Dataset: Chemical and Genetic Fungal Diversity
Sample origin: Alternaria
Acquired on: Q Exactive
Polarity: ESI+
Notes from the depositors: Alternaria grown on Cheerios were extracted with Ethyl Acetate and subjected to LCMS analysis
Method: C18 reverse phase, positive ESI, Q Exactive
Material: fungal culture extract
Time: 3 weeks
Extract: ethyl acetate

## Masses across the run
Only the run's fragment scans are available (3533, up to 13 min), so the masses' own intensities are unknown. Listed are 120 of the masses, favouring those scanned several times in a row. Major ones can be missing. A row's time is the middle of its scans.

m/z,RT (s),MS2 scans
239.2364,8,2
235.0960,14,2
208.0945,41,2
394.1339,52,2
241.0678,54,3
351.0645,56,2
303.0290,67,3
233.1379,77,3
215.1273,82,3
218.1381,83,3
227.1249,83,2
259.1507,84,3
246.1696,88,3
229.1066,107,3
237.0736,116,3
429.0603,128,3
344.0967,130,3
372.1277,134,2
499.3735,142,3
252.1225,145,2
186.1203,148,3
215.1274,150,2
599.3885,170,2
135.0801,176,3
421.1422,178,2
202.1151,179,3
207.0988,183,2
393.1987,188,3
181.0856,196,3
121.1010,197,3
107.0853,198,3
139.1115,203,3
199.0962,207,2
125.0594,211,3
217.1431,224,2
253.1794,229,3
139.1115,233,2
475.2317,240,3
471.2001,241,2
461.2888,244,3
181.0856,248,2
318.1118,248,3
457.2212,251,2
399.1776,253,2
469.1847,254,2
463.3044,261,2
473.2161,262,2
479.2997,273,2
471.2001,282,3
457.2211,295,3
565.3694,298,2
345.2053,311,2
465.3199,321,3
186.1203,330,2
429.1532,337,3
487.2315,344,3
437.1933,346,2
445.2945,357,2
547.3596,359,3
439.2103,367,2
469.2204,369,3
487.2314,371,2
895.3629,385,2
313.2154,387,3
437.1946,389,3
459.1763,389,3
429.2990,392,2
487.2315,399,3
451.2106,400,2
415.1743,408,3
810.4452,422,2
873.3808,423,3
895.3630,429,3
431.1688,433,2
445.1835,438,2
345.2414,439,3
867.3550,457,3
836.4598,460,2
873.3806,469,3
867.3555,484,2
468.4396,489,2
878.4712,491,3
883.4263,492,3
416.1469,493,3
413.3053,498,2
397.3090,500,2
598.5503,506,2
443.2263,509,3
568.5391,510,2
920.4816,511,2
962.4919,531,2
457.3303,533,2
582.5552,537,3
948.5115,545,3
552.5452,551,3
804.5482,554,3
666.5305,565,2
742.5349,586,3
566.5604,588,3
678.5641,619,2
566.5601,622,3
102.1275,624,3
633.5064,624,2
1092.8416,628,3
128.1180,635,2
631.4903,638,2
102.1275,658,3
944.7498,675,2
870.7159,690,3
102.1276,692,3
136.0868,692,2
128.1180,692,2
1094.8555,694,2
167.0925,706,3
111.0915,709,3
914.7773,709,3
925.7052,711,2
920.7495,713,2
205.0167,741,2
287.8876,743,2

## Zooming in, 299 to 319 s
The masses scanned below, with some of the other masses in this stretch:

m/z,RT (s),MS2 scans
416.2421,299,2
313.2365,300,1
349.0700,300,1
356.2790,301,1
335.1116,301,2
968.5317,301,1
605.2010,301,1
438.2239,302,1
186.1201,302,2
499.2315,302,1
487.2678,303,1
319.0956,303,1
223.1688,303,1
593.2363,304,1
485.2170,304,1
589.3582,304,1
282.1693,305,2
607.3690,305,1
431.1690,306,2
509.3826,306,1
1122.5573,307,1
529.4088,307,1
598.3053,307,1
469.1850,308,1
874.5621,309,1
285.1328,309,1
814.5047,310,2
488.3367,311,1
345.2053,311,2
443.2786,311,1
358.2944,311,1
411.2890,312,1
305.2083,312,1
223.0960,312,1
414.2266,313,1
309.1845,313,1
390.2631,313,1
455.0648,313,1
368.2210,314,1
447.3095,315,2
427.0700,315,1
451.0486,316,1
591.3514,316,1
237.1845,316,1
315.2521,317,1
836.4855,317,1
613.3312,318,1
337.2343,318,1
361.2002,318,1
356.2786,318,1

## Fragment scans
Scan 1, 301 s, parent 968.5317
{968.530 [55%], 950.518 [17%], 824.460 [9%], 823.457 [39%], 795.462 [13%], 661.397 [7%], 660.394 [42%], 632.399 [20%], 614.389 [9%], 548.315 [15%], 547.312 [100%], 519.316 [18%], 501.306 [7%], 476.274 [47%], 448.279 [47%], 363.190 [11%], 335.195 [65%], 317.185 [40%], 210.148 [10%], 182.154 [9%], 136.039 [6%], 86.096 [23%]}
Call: By mass alone: 86.096 C5H12N+.

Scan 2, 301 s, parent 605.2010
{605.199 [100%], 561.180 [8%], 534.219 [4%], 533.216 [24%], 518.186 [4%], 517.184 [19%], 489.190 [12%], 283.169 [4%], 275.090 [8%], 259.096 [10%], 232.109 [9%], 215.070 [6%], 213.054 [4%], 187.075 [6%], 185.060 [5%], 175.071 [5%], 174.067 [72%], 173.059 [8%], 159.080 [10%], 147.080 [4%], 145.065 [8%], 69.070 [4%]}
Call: Ranked ion formulas (unconfirmed): C33H33O11+ 0.70. If right, neutral C33H32O11, [M+H]+. If C33H33O11+: fragment formulas: 533.216 C31H33O8+, 517.184 C30H29O8+, 489.190 C29H29O7+, 283.169 C19H23O2+, 275.090 C15H15O5+, 259.096 C15H15O4+, 215.070 C13H11O3+, 213.054 C13H9O3+, 187.075 C12H11O2+, 185.060 C12H9O2+, 173.059 C11H9O2+, 159.080 C11H11O+, 147.080 C10H11O+, 145.065 C10H9O+, 69.070 C5H9+.

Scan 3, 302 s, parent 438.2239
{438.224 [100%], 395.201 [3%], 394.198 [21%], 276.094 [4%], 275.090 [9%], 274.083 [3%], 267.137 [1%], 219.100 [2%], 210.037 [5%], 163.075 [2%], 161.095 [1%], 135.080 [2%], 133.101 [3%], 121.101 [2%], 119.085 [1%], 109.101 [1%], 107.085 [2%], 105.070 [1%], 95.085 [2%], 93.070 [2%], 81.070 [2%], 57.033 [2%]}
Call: Ion C24H33NNaO5+, likely [M+Na]+ of C24H33NO5; structure open. A better scan would help confirm this.
Assigned peaks: 438.224 C24H33NNaO5+ (precursor) | 394.198 C22H29NNaO4+ (C2H4O lost) | 274.083 C15H14O5+• | 267.137 C18H19O2+ (C6H14NNaO3 lost) | 219.100 C13H15O3+ | 210.037 C7H9NNaO5+ | 163.075 C10H11O2+ | 161.095 C11H13O+ | 135.080 C9H11O+ | 133.101 C10H13+ | 119.085 C9H11+ | 109.101 C8H13+ | 107.085 C8H11+ | 105.070 C8H9+ | 95.085 C7H11+ | 93.070 C7H9+ | 81.070 C6H9+ | 57.033 C3H5O+

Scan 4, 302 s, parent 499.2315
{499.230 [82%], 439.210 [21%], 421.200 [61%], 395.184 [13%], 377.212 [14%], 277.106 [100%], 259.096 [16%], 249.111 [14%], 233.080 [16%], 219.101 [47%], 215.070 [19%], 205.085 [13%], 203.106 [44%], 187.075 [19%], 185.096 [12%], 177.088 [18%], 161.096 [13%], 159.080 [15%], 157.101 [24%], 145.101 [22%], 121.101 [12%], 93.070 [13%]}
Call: Tentative composition C28H35O8+. A better scan would help confirm this.
Assigned peaks: 499.230 C28H35O8+ (precursor) | 439.210 C26H31O6+ (C2H4O2 lost) | 421.200 C26H29O5+ (C2H6O3 lost) | 395.184 C24H27O5+ (C4H8O3 lost) | 277.106 C15H17O5+ | 259.096 C15H15O4+ | 249.111 C14H17O4+ | 233.080 C13H13O4+ | 219.101 C13H15O3+ | 215.070 C13H11O3+ | 205.085 C12H13O3+ | 203.106 C13H15O2+ | 187.075 C12H11O2+ | 185.096 C13H13O+ | 161.096 C11H13O+ | 159.080 C11H11O+ | 157.101 C12H13+ | 145.101 C11H13+ | 93.070 C7H9+

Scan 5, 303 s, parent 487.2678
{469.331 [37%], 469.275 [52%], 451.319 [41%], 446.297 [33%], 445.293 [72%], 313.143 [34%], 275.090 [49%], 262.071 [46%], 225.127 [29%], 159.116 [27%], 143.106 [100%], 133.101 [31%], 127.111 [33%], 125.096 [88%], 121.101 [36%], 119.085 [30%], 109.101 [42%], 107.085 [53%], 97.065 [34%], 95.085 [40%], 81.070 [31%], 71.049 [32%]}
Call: Tentative composition C28H39O7+.
Assigned peaks: 313.143 C19H21O4+ (C9H18O3 lost) | 275.090 C15H15O5+ | 225.127 C16H17O+ | 159.116 C12H15+ | 143.106 C8H15O2+ | 133.101 C10H13+ | 127.111 C8H15O+ | 125.096 C8H13O+ | 119.085 C9H11+ | 109.101 C8H13+ | 107.085 C8H11+ | 97.065 C6H9O+ | 95.085 C7H11+ | 81.070 C6H9+ | 71.049 C4H7O+

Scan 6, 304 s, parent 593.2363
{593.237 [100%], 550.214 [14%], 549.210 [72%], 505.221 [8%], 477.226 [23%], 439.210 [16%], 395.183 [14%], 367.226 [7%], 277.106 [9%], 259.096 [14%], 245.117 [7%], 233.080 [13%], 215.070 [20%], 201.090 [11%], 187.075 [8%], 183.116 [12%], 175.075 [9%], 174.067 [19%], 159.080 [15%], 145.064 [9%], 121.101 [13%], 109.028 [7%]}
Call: Ranked ion formulas (unconfirmed): C33H37O10+ 0.90. If C33H37O10+: fragment formulas: 549.210 C31H33O9+, 505.221 C30H33O7+, 477.226 C29H33O6+, 439.210 C26H31O6+, 367.226 C24H31O3+, 277.106 C15H17O5+, 259.096 C15H15O4+, 245.117 C15H17O3+, 233.080 C13H13O4+, 215.070 C13H11O3+, 201.090 C13H13O2+, 187.075 C12H11O2+, 183.116 C14H15+, 175.075 C11H11O2+, 159.080 C11H11O+, 145.064 C10H9O+, 109.028 C6H5O2+.

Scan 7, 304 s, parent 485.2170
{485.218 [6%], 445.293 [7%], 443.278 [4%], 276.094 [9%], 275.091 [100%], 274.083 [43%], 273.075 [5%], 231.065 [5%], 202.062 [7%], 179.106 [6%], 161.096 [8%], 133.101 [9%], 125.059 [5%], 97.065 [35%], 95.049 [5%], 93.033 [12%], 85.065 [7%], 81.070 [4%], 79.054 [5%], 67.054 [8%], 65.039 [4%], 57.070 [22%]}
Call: Ion C27H33O8+, likely [M+H]+ of C27H32O8; structure open.
Assigned peaks: 485.218 C27H33O8+ (precursor) | 275.091 C15H15O5+ | 274.083 C15H14O5+• | 273.075 C15H13O5+ | 231.065 C13H11O4+ | 179.106 C11H15O2+ | 161.096 C11H13O+ | 133.101 C10H13+ | 125.059 C7H9O2+ | 97.065 C6H9O+ | 95.049 C6H7O+ | 93.033 C6H5O+ | 85.065 C5H9O+ | 81.070 C6H9+ | 79.054 C6H7+ | 67.054 C5H7+ | 65.039 C5H5+ | 57.070 C4H9+

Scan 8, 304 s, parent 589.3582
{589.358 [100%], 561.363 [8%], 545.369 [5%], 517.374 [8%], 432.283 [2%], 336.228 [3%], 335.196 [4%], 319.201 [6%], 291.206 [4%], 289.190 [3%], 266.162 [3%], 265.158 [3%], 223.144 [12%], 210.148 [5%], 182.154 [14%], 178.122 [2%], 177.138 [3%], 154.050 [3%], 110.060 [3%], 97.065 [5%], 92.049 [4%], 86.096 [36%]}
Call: Ion C31H49N4O7+, likely [M+H]+ of C31H48N4O7; structure open.
Assigned peaks: 589.358 C31H49N4O7+ (precursor) | 561.363 C30H49N4O6+ (CO lost) | 545.369 C30H49N4O5+ (CO2 lost) | 517.374 C29H49N4O4+ (C2O3 lost) | 336.228 C18H30N3O3+ | 335.196 C18H27N2O4+ | 319.201 C18H27N2O3+ | 291.206 C17H27N2O2+ | 289.190 C17H25N2O2+ | 265.158 C19H21O+ | 223.144 C12H19N2O2+ | 210.148 C12H20NO2+ | 182.154 C11H20NO+ | 178.122 C11H16NO+ | 177.138 C11H17N2+ | 154.050 C7H8NO3+ | 110.060 C6H8NO+ | 97.065 C6H9O+ | 92.049 C6H6N+ | 86.096 C5H12N+

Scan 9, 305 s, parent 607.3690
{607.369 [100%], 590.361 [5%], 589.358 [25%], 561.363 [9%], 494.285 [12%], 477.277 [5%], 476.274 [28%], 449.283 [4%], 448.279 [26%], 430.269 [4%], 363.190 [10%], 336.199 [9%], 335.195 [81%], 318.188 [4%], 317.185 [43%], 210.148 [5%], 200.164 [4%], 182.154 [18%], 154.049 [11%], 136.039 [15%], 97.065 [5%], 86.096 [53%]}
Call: Ion C31H51N4O8+, likely [M+H]+ of C31H50N4O8; structure open.
Assigned peaks: 607.369 C31H51N4O8+ (precursor) | 589.358 C31H49N4O7+ (H2O lost) | 561.363 C30H49N4O6+ (CH2O2 lost) | 494.285 C25H40N3O7+ (C6H11NO lost) | 476.274 C25H38N3O6+ (C6H13NO2 lost) | 448.279 C24H38N3O5+ (C7H13NO3 lost) | 430.269 C24H36N3O4+ (C7H15NO4 lost) | 363.190 C19H27N2O5+ | 335.195 C18H27N2O4+ | 317.185 C18H25N2O3+ | 210.148 C12H20NO2+ | 200.164 C11H22NO2+ | 182.154 C11H20NO+ | 154.049 C7H8NO3+ | 136.039 C7H6NO2+ | 97.065 C6H9O+ | 86.096 C5H12N+

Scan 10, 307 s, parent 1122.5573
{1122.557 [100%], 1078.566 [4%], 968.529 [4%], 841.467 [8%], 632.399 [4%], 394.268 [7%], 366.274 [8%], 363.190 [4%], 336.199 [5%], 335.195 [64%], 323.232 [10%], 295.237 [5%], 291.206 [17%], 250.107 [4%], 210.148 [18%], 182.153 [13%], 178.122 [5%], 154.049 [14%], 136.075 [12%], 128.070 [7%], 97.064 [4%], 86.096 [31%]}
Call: By mass alone: 154.049 C7H8NO3+, 136.075 C8H10NO+, 128.070 C6H10NO2+, 97.064 C6H9O+, 86.096 C5H12N+.

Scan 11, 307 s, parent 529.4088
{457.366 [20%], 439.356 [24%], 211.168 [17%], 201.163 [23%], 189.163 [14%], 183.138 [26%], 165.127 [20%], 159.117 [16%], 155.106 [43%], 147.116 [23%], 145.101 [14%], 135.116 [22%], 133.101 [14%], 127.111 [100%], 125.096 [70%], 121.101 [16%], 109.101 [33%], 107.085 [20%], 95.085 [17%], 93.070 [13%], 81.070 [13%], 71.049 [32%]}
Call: Ion C30H57O7+, likely [M+H]+ of C30H56O7; structure open. Class: Prenol lipids.
Assigned peaks: 457.366 C30H49O3+ | 439.356 C30H47O2+ | 211.168 C13H23O2+ | 201.163 C15H21+ | 189.163 C14H21+ | 183.138 C11H19O2+ | 165.127 C11H17O+ | 159.117 C12H15+ | 155.106 C9H15O2+ | 147.116 C11H15+ | 145.101 C11H13+ | 135.116 C10H15+ | 133.101 C10H13+ | 127.111 C8H15O+ | 125.096 C8H13O+ | 109.101 C8H13+ | 107.085 C8H11+ | 95.085 C7H11+ | 93.070 C7H9+ | 81.070 C6H9+ | 71.049 C4H7O+

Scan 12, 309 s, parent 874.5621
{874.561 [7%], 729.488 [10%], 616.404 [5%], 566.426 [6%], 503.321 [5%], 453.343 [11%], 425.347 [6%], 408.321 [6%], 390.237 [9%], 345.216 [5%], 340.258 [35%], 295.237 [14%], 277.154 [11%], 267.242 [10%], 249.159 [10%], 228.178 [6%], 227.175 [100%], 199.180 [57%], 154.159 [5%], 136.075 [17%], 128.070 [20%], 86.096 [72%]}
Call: Tentative composition C45H76N7O10+.
Assigned peaks: 874.561 C45H76N7O10+ (precursor) | 729.488 C39H65N6O7+ (C6H11NO3 lost) | 425.347 C23H45N4O3+ | 408.321 C23H42N3O3+ | 390.237 C21H32N3O4+ | 345.216 C20H29N2O3+ | 340.258 C18H34N3O3+ | 295.237 C17H31N2O2+ | 277.154 C15H21N2O3+ | 267.242 C16H31N2O+ | 249.159 C14H21N2O2+ | 227.175 C12H23N2O2+ | 199.180 C11H23N2O+ | 154.159 C10H20N+ | 136.075 C8H10NO+ | 128.070 C6H10NO2+ | 86.096 C5H12N+

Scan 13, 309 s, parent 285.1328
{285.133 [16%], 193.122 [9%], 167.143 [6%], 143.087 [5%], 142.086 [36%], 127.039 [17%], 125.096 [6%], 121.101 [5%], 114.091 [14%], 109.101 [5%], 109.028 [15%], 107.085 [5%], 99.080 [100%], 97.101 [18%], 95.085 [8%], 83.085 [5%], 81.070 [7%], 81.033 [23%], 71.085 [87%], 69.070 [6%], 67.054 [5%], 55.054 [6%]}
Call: Tentative composition C14H21O6+. A better scan would help confirm this.
Assigned peaks: 285.133 C14H21O6+ (precursor) | 193.122 C12H17O2+ (C2H4O4 lost) | 167.143 C11H19O+ (C3H2O5 lost) | 127.039 C6H7O3+ (C8H14O3 lost) | 125.096 C8H13O+ (C6H8O5 lost) | 109.101 C8H13+ (C6H8O6 lost) | 109.028 C6H5O2+ (C8H16O4 lost) | 107.085 C8H11+ (C6H10O6 lost) | 99.080 C6H11O+ (C8H10O5 lost) | 97.101 C7H13+ (C7H8O6 lost) | 95.085 C7H11+ (C7H10O6 lost) | 83.085 C6H11+ | 81.070 C6H9+ | 81.033 C5H5O+ | 71.085 C5H11+ | 69.070 C5H9+ | 67.054 C5H7+ | 55.054 C4H7+

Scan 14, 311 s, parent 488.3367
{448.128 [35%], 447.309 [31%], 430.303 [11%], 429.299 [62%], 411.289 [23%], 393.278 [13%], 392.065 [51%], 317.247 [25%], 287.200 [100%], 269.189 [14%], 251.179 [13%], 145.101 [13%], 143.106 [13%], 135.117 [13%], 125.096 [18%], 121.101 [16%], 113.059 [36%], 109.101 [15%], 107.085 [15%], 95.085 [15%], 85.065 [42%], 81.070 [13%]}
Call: Tentative composition C29H46NO5+. Another ion of the same compound would help confirm this.
Assigned peaks: 447.309 C27H43O5+ (C2H3N lost) | 429.299 C27H41O4+ (C2H5NO lost) | 411.289 C27H39O3+ (C2H7NO2 lost) | 393.278 C27H37O2+ | 317.247 C21H33O2+ (C8H13NO3 lost) | 287.200 C19H27O2+ | 269.189 C19H25O+ | 251.179 C19H23+ | 145.101 C11H13+ | 143.106 C8H15O2+ | 135.117 C10H15+ | 125.096 C8H13O+ | 113.059 C6H9O2+ | 109.101 C8H13+ | 107.085 C8H11+ | 95.085 C7H11+ | 85.065 C5H9O+ | 81.070 C6H9+

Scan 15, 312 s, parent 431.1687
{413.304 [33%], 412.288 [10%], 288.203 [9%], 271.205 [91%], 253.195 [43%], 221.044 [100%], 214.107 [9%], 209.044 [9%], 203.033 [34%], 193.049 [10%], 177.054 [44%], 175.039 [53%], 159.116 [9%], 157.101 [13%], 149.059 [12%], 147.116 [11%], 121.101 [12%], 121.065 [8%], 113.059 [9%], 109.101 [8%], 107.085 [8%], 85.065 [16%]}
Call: Ion C23H27O8+, likely [M+H]+ of C23H26O8; structure open.
Assigned peaks: 253.195 C19H25+ (C4H2O8 lost) | 221.044 C11H9O5+ | 209.044 C10H9O5+ | 203.033 C11H7O4+ | 193.049 C10H9O4+ | 177.054 C10H9O3+ | 175.039 C10H7O3+ | 159.116 C12H15+ | 157.101 C12H13+ | 149.059 C9H9O2+ | 147.116 C11H15+ | 121.065 C8H9O+ | 113.059 C6H9O2+ | 109.101 C8H13+ | 107.085 C8H11+ | 85.065 C5H9O+

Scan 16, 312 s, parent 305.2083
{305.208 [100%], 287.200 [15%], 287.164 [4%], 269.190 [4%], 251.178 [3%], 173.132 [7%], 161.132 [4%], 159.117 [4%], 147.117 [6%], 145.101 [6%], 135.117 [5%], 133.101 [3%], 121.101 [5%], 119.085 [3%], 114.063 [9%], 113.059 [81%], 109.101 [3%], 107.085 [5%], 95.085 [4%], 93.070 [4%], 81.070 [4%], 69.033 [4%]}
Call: Ranked ion formulas (unconfirmed): C17H30NaO3+ 0.14. By mass alone: 135.117 C10H15+, 113.059 C6H9O2+, 107.085 C8H11+, 81.070 C6H9+.

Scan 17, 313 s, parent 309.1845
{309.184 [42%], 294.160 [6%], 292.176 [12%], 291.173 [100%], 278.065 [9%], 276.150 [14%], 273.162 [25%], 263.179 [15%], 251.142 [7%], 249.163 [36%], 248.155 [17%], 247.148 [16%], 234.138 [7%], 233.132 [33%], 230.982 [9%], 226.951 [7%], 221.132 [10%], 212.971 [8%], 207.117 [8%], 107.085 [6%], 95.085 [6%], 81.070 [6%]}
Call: Composition C21H25O2+; not identified further.
Assigned peaks: 309.184 C21H25O2+ (precursor) | 291.173 C21H23O+ (H2O lost) | 276.150 C20H20O+• | 263.179 C20H23+ (CH2O2 lost) | 251.142 C18H19O+ (C3H6O lost) | 249.163 C19H21+ (C2H4O2 lost) | 248.155 C19H20+• | 247.148 C19H19+ (C2H6O2 lost) | 233.132 C18H17+ (C3H8O2 lost) | 221.132 C17H17+ (C4H8O2 lost) | 207.117 C16H15+ (C5H10O2 lost) | 107.085 C8H11+ | 95.085 C7H11+ | 81.070 C6H9+

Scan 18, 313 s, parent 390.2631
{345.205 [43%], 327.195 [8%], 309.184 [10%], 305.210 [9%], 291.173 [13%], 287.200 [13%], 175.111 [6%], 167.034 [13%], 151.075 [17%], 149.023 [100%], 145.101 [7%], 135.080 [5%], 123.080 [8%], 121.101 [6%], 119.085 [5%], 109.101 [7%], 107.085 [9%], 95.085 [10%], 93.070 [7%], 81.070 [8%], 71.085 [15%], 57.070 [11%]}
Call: Composition C23H36NO4+; not identified further.
Assigned peaks: 345.205 C21H29O4+ (C2H7N lost) | 327.195 C21H27O3+ | 309.184 C21H25O2+ | 305.210 C19H29O3+ (C4H7NO lost) | 291.173 C21H23O+ | 287.200 C19H27O2+ (C4H9NO2 lost) | 175.111 C12H15O+ | 167.034 C8H7O4+ | 151.075 C9H11O2+ | 149.023 C8H5O3+ | 145.101 C11H13+ | 135.080 C9H11O+ | 123.080 C8H11O+ | 119.085 C9H11+ | 109.101 C8H13+ | 107.085 C8H11+ | 95.085 C7H11+ | 93.070 C7H9+ | 81.070 C6H9+ | 71.085 C5H11+ | 57.070 C4H9+

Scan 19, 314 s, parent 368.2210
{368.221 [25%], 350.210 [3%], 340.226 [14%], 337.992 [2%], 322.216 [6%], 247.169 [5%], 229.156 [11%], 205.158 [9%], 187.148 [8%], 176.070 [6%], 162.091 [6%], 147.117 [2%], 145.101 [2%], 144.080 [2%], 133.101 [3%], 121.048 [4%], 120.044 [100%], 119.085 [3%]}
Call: Composition C23H30NO3+; not identified further.
Assigned peaks: 368.221 C23H30NO3+ (precursor) | 340.226 C22H30NO2+ (CO lost) | 322.216 C22H28NO+ (CH2O2 lost) | 247.169 C16H23O2+ (C7H7NO lost) | 205.158 C14H21O+ (C9H9NO2 lost) | 187.148 C14H19+ (C9H11NO3 lost) | 176.070 C10H10NO2+ (C13H20O lost) | 162.091 C10H12NO+ | 120.044 C7H6NO+

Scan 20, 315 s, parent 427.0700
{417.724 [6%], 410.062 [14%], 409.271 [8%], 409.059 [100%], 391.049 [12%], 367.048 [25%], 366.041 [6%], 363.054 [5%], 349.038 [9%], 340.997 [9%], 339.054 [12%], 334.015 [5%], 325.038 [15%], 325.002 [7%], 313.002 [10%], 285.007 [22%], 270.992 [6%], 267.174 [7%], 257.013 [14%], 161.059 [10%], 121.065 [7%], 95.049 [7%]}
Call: Ion C20H21Cl2O6+, likely [M+H]+ of C20H20Cl2O6; structure open.
Assigned peaks: 409.059 C20H19Cl2O5+ (H2O lost) | 391.049 C20H17Cl2O4+ (2 H2O lost) | 367.048 C18H17Cl2O4+ (C2H4O2 lost) | 363.054 C19H17Cl2O3+ (CH2O2 + H2O lost) | 349.038 C18H15Cl2O3+ (C2H6O3 lost) | 340.997 C15H11Cl2O5+ (C5H10O lost) | 339.054 C17H17Cl2O3+ (C3H4O3 lost) | 325.038 C16H15Cl2O3+ (C4H6O3 lost) | 325.002 C15H11Cl2O4+ (C5H10O2 lost) | 313.002 C14H11Cl2O4+ (C6H10O2 lost) | 285.007 C13H11Cl2O3+ (C7H10O3 lost) | 270.992 C12H9Cl2O3+ (C8H12O3 lost) | 257.013 C12H11Cl2O2+ (C8H10O4 lost) | 161.059 C10H9O2+ | 121.065 C8H9O+ | 95.049 C6H7O+

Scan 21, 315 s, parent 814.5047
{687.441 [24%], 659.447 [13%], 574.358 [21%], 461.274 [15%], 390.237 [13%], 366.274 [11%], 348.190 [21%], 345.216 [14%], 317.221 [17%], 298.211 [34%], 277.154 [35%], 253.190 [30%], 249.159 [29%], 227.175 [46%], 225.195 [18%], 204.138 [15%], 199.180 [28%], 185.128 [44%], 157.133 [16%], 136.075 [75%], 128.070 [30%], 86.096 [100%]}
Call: By mass alone: 157.133 C8H17N2O+, 136.075 C8H10NO+, 128.070 C6H10NO2+, 86.096 C5H12N+.

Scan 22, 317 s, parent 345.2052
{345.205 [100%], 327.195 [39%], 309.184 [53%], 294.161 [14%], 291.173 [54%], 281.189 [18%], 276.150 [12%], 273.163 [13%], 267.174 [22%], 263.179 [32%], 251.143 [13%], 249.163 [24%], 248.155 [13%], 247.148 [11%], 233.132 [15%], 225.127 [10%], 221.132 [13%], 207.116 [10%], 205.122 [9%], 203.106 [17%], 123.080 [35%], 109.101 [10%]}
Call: Composition C21H29O4+; not identified further. Class: Steroids and steroid derivatives.
Assigned peaks: 345.205 C21H29O4+ (precursor) | 327.195 C21H27O3+ (H2O lost) | 309.184 C21H25O2+ (2 H2O lost) | 294.161 C20H22O2+• | 291.173 C21H23O+ (3 H2O lost) | 281.189 C20H25O+ (CH2O2 + H2O lost) | 276.150 C20H20O+• | 273.163 C21H21+ | 267.174 C19H23O+ (C2H6O3 lost) | 263.179 C20H23+ | 251.143 C18H19O+ | 249.163 C19H21+ | 248.155 C19H20+• | 247.148 C19H19+ | 233.132 C18H17+ | 225.127 C16H17O+ (C5H12O3 lost) | 205.122 C13H17O2+ (C8H12O2 lost) | 203.106 C13H15O2+ (C8H14O2 lost) | 123.080 C8H11O+ | 109.101 C8H13+

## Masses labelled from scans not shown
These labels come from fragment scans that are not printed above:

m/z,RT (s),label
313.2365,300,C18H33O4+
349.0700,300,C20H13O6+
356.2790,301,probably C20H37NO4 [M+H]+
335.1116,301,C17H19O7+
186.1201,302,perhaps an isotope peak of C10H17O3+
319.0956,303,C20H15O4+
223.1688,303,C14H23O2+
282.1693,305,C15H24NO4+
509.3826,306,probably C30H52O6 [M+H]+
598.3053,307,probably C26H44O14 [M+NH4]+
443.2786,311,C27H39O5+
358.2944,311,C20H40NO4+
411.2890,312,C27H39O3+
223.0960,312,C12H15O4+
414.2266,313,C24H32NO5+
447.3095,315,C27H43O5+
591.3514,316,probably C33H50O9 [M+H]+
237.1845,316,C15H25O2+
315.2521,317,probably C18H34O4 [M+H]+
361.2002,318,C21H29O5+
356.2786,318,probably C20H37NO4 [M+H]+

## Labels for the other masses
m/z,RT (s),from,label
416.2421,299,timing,probably [M+H]+ of the molecule that gives 438.2239 (C24H33NO5)
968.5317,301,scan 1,not assigned
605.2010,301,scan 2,not assigned
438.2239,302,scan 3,probably C24H33NO5 [M+Na]+
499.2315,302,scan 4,tentatively C28H35O8+
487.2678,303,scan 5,tentatively C28H39O7+
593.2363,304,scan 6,not assigned
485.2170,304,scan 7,probably C27H32O8 [M+H]+
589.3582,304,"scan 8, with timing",probably [M+H-H2O]+ of the molecule that gives 607.3690 (C31H50N4O8)
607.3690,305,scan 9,probably C31H50N4O8 [M+H]+
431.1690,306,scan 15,probably C23H26O8 [M+H]+
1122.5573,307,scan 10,not assigned
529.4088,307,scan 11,probably C30H56O7 [M+H]+
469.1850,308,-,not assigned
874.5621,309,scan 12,tentatively C45H76N7O10+
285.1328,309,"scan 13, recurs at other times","tentatively C14H21O6+ (perhaps background, or a peak's tail)"
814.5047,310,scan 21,not assigned
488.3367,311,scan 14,tentatively C29H46NO5+
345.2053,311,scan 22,C21H29O4+
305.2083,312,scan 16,not assigned
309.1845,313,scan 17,C21H25O2+
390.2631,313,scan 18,C23H36NO4+
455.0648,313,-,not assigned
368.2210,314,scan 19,C23H30NO3+
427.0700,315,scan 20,probably C20H20Cl2O6 [M+H]+
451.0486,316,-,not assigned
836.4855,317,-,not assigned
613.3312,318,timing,probably [M+Na]+ of the molecule that gives 591.3514 (C33H50O9)
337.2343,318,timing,probably [M+Na]+ of the molecule that gives 315.2521 (C18H34O4)

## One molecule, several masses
- At 302 s, 2 masses probably come from one molecule, C24H33NO5: 438.2239 [M+Na]+ and 416.2421 [M+H]+.
- At 305 s, 2 masses probably come from one molecule, C31H50N4O8: 607.3690 [M+H]+ and 589.3582 [M+H-H2O]+.
- At 316 s, 2 masses probably come from one molecule, C33H50O9: 591.3514 [M+H]+ and 613.3312 [M+Na]+.
- At 317 s, 2 masses probably come from one molecule, C18H34O4: 315.2521 [M+H]+ and 337.2343 [M+Na]+.